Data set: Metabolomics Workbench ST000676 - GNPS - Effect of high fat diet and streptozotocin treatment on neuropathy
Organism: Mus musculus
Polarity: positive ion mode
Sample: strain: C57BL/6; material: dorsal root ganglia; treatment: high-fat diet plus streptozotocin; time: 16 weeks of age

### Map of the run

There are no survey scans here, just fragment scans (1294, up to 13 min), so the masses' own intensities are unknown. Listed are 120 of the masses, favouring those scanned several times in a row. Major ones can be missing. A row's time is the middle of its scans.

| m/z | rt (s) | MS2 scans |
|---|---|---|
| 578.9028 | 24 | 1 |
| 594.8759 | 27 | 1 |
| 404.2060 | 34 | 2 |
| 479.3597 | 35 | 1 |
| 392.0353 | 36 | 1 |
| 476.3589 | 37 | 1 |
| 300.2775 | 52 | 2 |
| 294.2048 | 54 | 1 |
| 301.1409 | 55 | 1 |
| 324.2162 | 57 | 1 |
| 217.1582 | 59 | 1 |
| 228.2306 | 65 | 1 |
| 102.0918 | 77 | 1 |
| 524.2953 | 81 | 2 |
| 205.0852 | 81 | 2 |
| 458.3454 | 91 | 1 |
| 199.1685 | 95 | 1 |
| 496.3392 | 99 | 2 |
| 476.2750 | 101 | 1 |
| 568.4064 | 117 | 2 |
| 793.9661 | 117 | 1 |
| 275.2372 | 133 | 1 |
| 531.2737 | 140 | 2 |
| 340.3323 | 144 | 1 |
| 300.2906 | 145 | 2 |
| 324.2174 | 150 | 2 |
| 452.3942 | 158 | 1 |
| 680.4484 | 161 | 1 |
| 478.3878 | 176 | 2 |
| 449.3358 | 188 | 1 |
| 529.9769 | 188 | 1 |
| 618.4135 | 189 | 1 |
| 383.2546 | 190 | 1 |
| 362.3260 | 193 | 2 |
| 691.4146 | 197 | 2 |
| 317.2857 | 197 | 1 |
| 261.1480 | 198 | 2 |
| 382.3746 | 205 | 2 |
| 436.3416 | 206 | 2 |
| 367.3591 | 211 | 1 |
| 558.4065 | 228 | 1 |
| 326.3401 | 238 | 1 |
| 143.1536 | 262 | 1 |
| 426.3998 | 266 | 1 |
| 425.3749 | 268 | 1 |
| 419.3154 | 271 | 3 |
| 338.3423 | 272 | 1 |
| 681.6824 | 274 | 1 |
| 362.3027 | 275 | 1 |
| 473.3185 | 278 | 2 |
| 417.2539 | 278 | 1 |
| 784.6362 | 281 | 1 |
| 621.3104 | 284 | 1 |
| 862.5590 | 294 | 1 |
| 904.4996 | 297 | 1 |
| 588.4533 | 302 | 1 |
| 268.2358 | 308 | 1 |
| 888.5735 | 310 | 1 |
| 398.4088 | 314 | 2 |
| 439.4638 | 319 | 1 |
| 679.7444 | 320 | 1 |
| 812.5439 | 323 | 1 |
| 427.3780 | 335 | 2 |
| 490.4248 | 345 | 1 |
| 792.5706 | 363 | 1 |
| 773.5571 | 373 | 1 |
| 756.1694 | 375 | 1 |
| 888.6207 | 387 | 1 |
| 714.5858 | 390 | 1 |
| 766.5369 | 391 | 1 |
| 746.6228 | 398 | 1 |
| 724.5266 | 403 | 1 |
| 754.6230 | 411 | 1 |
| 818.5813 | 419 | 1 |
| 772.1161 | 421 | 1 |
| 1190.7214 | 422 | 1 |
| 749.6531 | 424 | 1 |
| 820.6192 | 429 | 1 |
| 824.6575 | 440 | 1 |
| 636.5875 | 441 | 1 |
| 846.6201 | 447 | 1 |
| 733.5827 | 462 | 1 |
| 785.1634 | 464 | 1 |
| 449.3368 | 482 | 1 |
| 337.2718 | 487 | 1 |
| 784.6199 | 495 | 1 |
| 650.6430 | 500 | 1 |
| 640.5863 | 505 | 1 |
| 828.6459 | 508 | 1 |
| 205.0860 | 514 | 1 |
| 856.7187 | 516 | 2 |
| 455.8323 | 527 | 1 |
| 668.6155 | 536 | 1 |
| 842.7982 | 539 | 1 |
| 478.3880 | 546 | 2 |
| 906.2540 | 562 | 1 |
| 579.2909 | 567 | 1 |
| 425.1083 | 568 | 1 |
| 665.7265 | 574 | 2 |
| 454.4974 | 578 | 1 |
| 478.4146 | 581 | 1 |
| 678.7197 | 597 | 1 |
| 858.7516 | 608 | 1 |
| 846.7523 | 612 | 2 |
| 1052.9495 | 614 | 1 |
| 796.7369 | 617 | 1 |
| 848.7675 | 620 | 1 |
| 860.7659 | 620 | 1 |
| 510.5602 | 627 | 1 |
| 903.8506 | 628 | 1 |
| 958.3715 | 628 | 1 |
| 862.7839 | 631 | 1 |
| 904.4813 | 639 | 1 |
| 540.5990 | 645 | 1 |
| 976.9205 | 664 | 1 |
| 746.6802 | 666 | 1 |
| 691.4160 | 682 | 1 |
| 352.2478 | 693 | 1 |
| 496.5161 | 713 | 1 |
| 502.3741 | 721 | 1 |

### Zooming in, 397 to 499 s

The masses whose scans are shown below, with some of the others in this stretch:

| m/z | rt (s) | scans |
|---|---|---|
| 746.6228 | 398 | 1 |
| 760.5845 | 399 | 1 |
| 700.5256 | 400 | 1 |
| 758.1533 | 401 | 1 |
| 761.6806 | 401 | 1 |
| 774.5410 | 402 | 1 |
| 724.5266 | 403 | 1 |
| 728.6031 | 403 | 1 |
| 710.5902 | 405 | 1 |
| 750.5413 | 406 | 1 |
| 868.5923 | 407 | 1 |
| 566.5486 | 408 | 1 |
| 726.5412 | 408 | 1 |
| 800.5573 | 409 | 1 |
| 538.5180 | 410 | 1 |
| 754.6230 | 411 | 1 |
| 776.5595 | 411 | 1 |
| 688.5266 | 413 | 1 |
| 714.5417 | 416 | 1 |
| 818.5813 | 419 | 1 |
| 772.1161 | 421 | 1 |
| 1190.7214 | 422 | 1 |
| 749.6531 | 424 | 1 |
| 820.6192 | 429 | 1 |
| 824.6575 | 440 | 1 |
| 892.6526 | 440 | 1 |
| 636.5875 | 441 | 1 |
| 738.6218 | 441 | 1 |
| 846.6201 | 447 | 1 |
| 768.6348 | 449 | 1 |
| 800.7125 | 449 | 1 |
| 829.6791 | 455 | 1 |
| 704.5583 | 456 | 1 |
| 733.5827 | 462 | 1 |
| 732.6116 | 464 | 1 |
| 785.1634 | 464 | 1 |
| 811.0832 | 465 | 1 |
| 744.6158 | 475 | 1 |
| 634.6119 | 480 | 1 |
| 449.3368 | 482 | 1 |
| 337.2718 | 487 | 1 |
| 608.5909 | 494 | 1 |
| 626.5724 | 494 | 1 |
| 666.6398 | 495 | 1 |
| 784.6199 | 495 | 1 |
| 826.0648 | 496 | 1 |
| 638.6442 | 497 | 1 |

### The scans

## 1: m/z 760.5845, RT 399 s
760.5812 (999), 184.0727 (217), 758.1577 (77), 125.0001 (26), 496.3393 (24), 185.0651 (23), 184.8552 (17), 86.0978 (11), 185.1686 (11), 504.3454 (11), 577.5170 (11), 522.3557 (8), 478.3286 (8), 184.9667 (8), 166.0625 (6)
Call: Lipid: PC 34:1 (C42H82NO8P, [M+H]+). Sum composition; the individual chains are not resolved.
Annotated peaks:
  125.0001 = C2H6O4P+
  184.0727 = C5H15NO4P+
  496.3393 = C24H51NO7P+
  504.3454 = C26H51NO6P+
  577.5170 = C37H69O4+
  760.5812 = C42H83NO8P+ (precursor)

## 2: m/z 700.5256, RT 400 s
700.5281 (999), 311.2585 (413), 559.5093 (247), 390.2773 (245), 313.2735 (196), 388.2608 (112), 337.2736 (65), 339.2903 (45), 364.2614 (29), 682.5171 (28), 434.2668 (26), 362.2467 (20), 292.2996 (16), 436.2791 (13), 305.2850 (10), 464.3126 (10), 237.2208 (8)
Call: Ion C39H75NO7P+, likely [M+H]+ of C39H74NO7P; structure open. Class: Glycerophospholipids.
Annotated peaks:
  311.2585 = C19H35O3+
  313.2735 = C19H37O3+
  337.2736 = C21H37O3+
  339.2903 = C21H39O3+
  388.2608 = C20H39NO4P+
  390.2773 = C20H41NO4P+
  434.2668 = C21H41NO6P+
  559.5093 = C37H67O3+
  682.5171 = C39H73NO6P+ (H2O lost)
  700.5281 = C39H75NO7P+ (precursor)

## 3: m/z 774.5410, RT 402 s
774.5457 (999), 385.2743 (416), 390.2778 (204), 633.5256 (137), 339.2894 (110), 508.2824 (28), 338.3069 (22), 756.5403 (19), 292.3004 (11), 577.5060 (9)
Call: Ion C45H77NO7P+, likely [M+H]+ of C45H76NO7P; structure open. Class: Glycerophospholipids.
Annotated peaks:
  338.3069 = C21H40NO2+
  339.2894 = C21H39O3+
  385.2743 = C25H37O3+
  508.2824 = C27H43NO6P+
  633.5256 = C43H69O3+
  774.5457 = C45H77NO7P+ (precursor)

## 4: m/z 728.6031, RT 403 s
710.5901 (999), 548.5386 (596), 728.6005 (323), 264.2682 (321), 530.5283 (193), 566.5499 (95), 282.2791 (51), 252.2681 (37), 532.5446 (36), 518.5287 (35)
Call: Lipid: HexCer 18:1;O2/18:0 (C42H81NO8, [M+H]+). Double-bond positions are not determined.
Annotated peaks:
  264.2682 = C18H34N+
  282.2791 = C18H36NO+
  530.5283 = C36H68NO+
  548.5386 = C36H70NO2+
  566.5499 = C36H72NO3+
  710.5901 = C42H80NO7+ (H2O lost)
  728.6005 = C42H82NO8+ (precursor)

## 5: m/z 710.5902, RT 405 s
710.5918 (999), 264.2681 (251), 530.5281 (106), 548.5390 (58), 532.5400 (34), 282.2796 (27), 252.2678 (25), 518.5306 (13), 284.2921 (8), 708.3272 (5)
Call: Comes out with scan 4, and together they fit one molecule, C42H81NO8, as [M+H]+ there and [M+H-H2O]+ here. That would make the ion C42H80NO7+.
Annotated peaks:
  252.2678 = C17H34N+
  264.2681 = C18H34N+
  282.2796 = C18H36NO+
  518.5306 = C35H68NO+
  530.5281 = C36H68NO+
  548.5390 = C36H70NO2+
  710.5918 = C42H80NO7+ (precursor)

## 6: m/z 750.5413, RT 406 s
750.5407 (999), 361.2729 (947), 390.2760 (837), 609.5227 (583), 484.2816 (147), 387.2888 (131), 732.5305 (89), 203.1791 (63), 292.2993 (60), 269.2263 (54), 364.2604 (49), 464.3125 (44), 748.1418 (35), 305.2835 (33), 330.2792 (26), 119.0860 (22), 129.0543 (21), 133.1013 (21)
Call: Ion C43H77NO7P+, likely [M+H]+ of C43H76NO7P; structure open. Class: Glycerophospholipids.
Annotated peaks:
  203.1791 = C15H23+
  269.2263 = C20H29+
  292.2993 = C20H38N+
  361.2729 = C23H37O3+
  364.2604 = C18H39NO4P+
  387.2888 = C25H39O3+
  464.3125 = C23H47NO6P+
  484.2816 = C25H43NO6P+
  609.5227 = C41H69O3+
  732.5305 = C43H75NO6P+ (H2O lost)
  750.5407 = C43H77NO7P+ (precursor)

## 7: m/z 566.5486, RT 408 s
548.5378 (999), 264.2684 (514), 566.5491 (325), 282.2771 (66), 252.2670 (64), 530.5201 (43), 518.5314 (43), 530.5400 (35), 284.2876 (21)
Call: Cer 18:1;O2/18:0, C36H71NO3, [M+H]+; ceramide by its class-specific fragments.
Annotated peaks:
  252.2670 = C17H34N+
  264.2684 = C18H34N+
  282.2771 = C18H36NO+
  518.5314 = C35H68NO+ (CH4O2 lost)
  548.5378 = C36H70NO2+ (H2O lost)
  566.5491 = C36H72NO3+ (precursor)

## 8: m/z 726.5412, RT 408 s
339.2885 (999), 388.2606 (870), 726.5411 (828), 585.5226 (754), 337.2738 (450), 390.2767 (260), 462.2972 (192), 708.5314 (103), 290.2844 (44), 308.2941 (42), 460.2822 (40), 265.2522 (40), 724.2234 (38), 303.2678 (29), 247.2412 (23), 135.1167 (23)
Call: Ion C41H77NO7P+, likely [M+H]+ of C41H76NO7P; structure open.
Annotated peaks:
  265.2522 = C18H33O+
  290.2844 = C20H36N+
  308.2941 = C20H38NO+
  337.2738 = C21H37O3+
  339.2885 = C21H39O3+
  460.2822 = C23H43NO6P+
  462.2972 = C23H45NO6P+
  585.5226 = C39H69O3+
  708.5314 = C41H75NO6P+ (H2O lost)
  726.5411 = C41H77NO7P+ (precursor)

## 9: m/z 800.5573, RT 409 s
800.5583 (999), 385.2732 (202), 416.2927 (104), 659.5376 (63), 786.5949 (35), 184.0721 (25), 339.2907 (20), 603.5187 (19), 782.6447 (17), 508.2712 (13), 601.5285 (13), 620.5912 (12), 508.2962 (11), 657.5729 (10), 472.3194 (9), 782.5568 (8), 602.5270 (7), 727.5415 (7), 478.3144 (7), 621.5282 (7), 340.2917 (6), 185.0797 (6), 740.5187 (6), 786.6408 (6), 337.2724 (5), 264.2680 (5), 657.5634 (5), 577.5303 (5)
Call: Composition C47H79NO7P+; not identified further. Class: Glycerophospholipids.
Annotated peaks:
  184.0721 = C5H15NO4P+
  385.2732 = C25H37O3+
  472.3194 = C25H47NO5P+
  659.5376 = C45H71O3+
  800.5583 = C47H79NO7P+ (precursor)

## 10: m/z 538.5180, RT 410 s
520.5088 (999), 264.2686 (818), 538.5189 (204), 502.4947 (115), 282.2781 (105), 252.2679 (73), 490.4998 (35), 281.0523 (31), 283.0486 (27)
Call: Cer 18:1;O2/16:0, C34H67NO3, [M+H]+; ceramide by its class-specific fragments.
Annotated peaks:
  252.2679 = C17H34N+
  264.2686 = C18H34N+
  282.2781 = C18H36NO+
  502.4947 = C34H64NO+ (2 H2O lost)
  520.5088 = C34H66NO2+ (H2O lost)
  538.5189 = C34H68NO3+ (precursor)

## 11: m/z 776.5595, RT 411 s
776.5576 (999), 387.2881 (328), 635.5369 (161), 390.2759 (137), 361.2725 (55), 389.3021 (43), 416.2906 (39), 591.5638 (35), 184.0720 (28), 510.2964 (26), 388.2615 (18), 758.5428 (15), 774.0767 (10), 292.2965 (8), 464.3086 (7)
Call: Composition C45H79NO7P+; not identified further.
Annotated peaks:
  184.0720 = C5H15NO4P+
  361.2725 = C23H37O3+
  387.2881 = C25H39O3+
  389.3021 = C25H41O3+
  416.2906 = C22H43NO4P+
  510.2964 = C27H45NO6P+
  758.5428 = C45H77NO6P+ (H2O lost)
  776.5576 = C45H79NO7P+ (precursor)

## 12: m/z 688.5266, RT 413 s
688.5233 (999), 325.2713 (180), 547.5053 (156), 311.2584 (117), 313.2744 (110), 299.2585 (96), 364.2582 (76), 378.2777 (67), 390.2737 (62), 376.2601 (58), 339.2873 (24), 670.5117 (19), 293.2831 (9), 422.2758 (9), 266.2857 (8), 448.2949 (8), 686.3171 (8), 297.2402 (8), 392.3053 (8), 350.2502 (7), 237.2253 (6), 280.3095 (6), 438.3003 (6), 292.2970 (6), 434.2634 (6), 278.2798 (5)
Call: Ion C38H75NO7P+, likely [M+H]+ of C38H74NO7P; structure open. Class: Glycerophospholipids.
Annotated peaks:
  293.2831 = C20H37O+
  297.2402 = C18H33O3+
  299.2585 = C18H35O3+
  311.2584 = C19H35O3+
  313.2744 = C19H37O3+
  325.2713 = C20H37O3+
  339.2873 = C21H39O3+
  364.2582 = C18H39NO4P+
  376.2601 = C19H39NO4P+
  390.2737 = C20H41NO4P+
  547.5053 = C36H67O3+
  670.5117 = C38H73NO6P+ (H2O lost)
  688.5233 = C38H75NO7P+ (precursor)

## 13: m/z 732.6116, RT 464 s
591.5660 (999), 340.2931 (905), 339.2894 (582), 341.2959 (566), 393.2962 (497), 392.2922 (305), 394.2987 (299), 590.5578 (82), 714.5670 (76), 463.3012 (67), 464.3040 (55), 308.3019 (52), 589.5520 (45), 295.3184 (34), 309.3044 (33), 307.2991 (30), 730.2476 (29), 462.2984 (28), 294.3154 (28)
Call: Tentative composition C43H83NNaO6+. This ion alone may not settle the call.
Annotated peaks:
  339.2894 = C21H39O3+
  393.2962 = C22H42NaO4+
  463.3012 = C25H44NaO6+
  591.5660 = C37H76NaO3+

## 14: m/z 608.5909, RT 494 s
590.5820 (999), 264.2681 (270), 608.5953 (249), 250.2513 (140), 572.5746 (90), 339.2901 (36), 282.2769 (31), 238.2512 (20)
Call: Composition C39H78NO3+; not identified further.

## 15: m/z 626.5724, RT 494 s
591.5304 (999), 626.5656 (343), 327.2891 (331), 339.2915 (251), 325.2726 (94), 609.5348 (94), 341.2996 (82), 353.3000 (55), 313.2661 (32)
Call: Composition C38H76NO5+; not identified further.
Annotated peaks:
  325.2726 = C20H37O3+
  327.2891 = C20H39O3+
  339.2915 = C24H37N+•
  591.5304 = C38H71O4+ (H2O + NH3 lost)
  626.5656 = C38H76NO5+ (precursor)

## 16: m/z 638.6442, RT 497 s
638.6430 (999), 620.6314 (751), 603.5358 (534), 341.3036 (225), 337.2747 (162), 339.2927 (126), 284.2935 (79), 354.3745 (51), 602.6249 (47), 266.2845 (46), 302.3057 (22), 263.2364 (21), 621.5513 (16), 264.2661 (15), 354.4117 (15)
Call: Ion C41H84NO3+, likely [M+H]+ of C41H83NO3; structure open.
Annotated peaks:
  266.2845 = C18H36N+
  284.2935 = C18H38NO+
  341.3036 = C21H41O3+
  354.3745 = C23H48NO+
  602.6249 = C41H80NO+ (2 H2O lost)
  620.6314 = C41H82NO2+ (H2O lost)
  638.6430 = C41H84NO3+ (precursor)

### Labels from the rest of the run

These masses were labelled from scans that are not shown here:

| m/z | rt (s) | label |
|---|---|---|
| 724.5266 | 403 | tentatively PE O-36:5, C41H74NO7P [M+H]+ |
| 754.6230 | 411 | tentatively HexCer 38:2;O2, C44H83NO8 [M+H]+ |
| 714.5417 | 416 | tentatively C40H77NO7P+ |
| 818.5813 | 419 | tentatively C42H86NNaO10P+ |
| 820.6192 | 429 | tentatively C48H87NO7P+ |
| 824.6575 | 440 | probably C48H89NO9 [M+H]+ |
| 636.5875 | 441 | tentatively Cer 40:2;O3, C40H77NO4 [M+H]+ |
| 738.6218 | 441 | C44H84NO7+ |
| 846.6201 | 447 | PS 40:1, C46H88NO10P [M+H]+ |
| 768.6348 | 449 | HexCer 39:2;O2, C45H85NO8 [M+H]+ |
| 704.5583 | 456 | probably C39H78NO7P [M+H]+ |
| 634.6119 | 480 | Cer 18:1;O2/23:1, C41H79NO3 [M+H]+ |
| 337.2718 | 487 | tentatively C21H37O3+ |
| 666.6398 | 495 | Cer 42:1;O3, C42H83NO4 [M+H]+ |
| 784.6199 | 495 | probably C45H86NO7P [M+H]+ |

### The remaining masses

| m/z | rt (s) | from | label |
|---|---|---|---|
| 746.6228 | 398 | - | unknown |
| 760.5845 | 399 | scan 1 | PC 34:1, C42H82NO8P [M+H]+ |
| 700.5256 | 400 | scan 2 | probably C39H74NO7P [M+H]+ |
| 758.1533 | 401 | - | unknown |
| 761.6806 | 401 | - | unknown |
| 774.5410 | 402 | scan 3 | probably C45H76NO7P [M+H]+ |
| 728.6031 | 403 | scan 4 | HexCer 18:1;O2/18:0, C42H81NO8 [M+H]+ |
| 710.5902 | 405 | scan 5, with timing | probably [M+H-H2O]+ of the molecule that gives 728.6031 (HexCer 18:1;O2/18:0) |
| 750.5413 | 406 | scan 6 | probably C43H76NO7P [M+H]+ |
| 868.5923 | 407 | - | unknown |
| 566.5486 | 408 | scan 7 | Cer 18:1;O2/18:0, C36H71NO3 [M+H]+ |
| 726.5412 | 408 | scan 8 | probably C41H76NO7P [M+H]+ |
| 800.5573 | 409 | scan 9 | C47H79NO7P+ |
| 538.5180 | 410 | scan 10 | Cer 18:1;O2/16:0, C34H67NO3 [M+H]+ |
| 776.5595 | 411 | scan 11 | C45H79NO7P+ |
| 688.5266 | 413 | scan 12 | probably C38H74NO7P [M+H]+ |
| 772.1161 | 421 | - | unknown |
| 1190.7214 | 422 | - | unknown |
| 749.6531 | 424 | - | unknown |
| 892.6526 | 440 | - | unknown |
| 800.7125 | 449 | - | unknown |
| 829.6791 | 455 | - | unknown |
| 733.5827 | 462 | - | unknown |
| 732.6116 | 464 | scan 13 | tentatively C43H83NNaO6+ |
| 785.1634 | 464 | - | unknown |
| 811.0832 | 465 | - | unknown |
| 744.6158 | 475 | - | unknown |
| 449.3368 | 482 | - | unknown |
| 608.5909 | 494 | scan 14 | probably C39H78NO3+ |
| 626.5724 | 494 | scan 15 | C38H76NO5+ |
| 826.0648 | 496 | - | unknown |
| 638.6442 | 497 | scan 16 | probably C41H83NO3 [M+H]+ |

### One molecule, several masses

- At 403 s, 2 masses probably come from one molecule, HexCer 18:1;O2/18:0 (C42H81NO8): 728.6031 [M+H]+ and 710.5902 [M+H-H2O]+.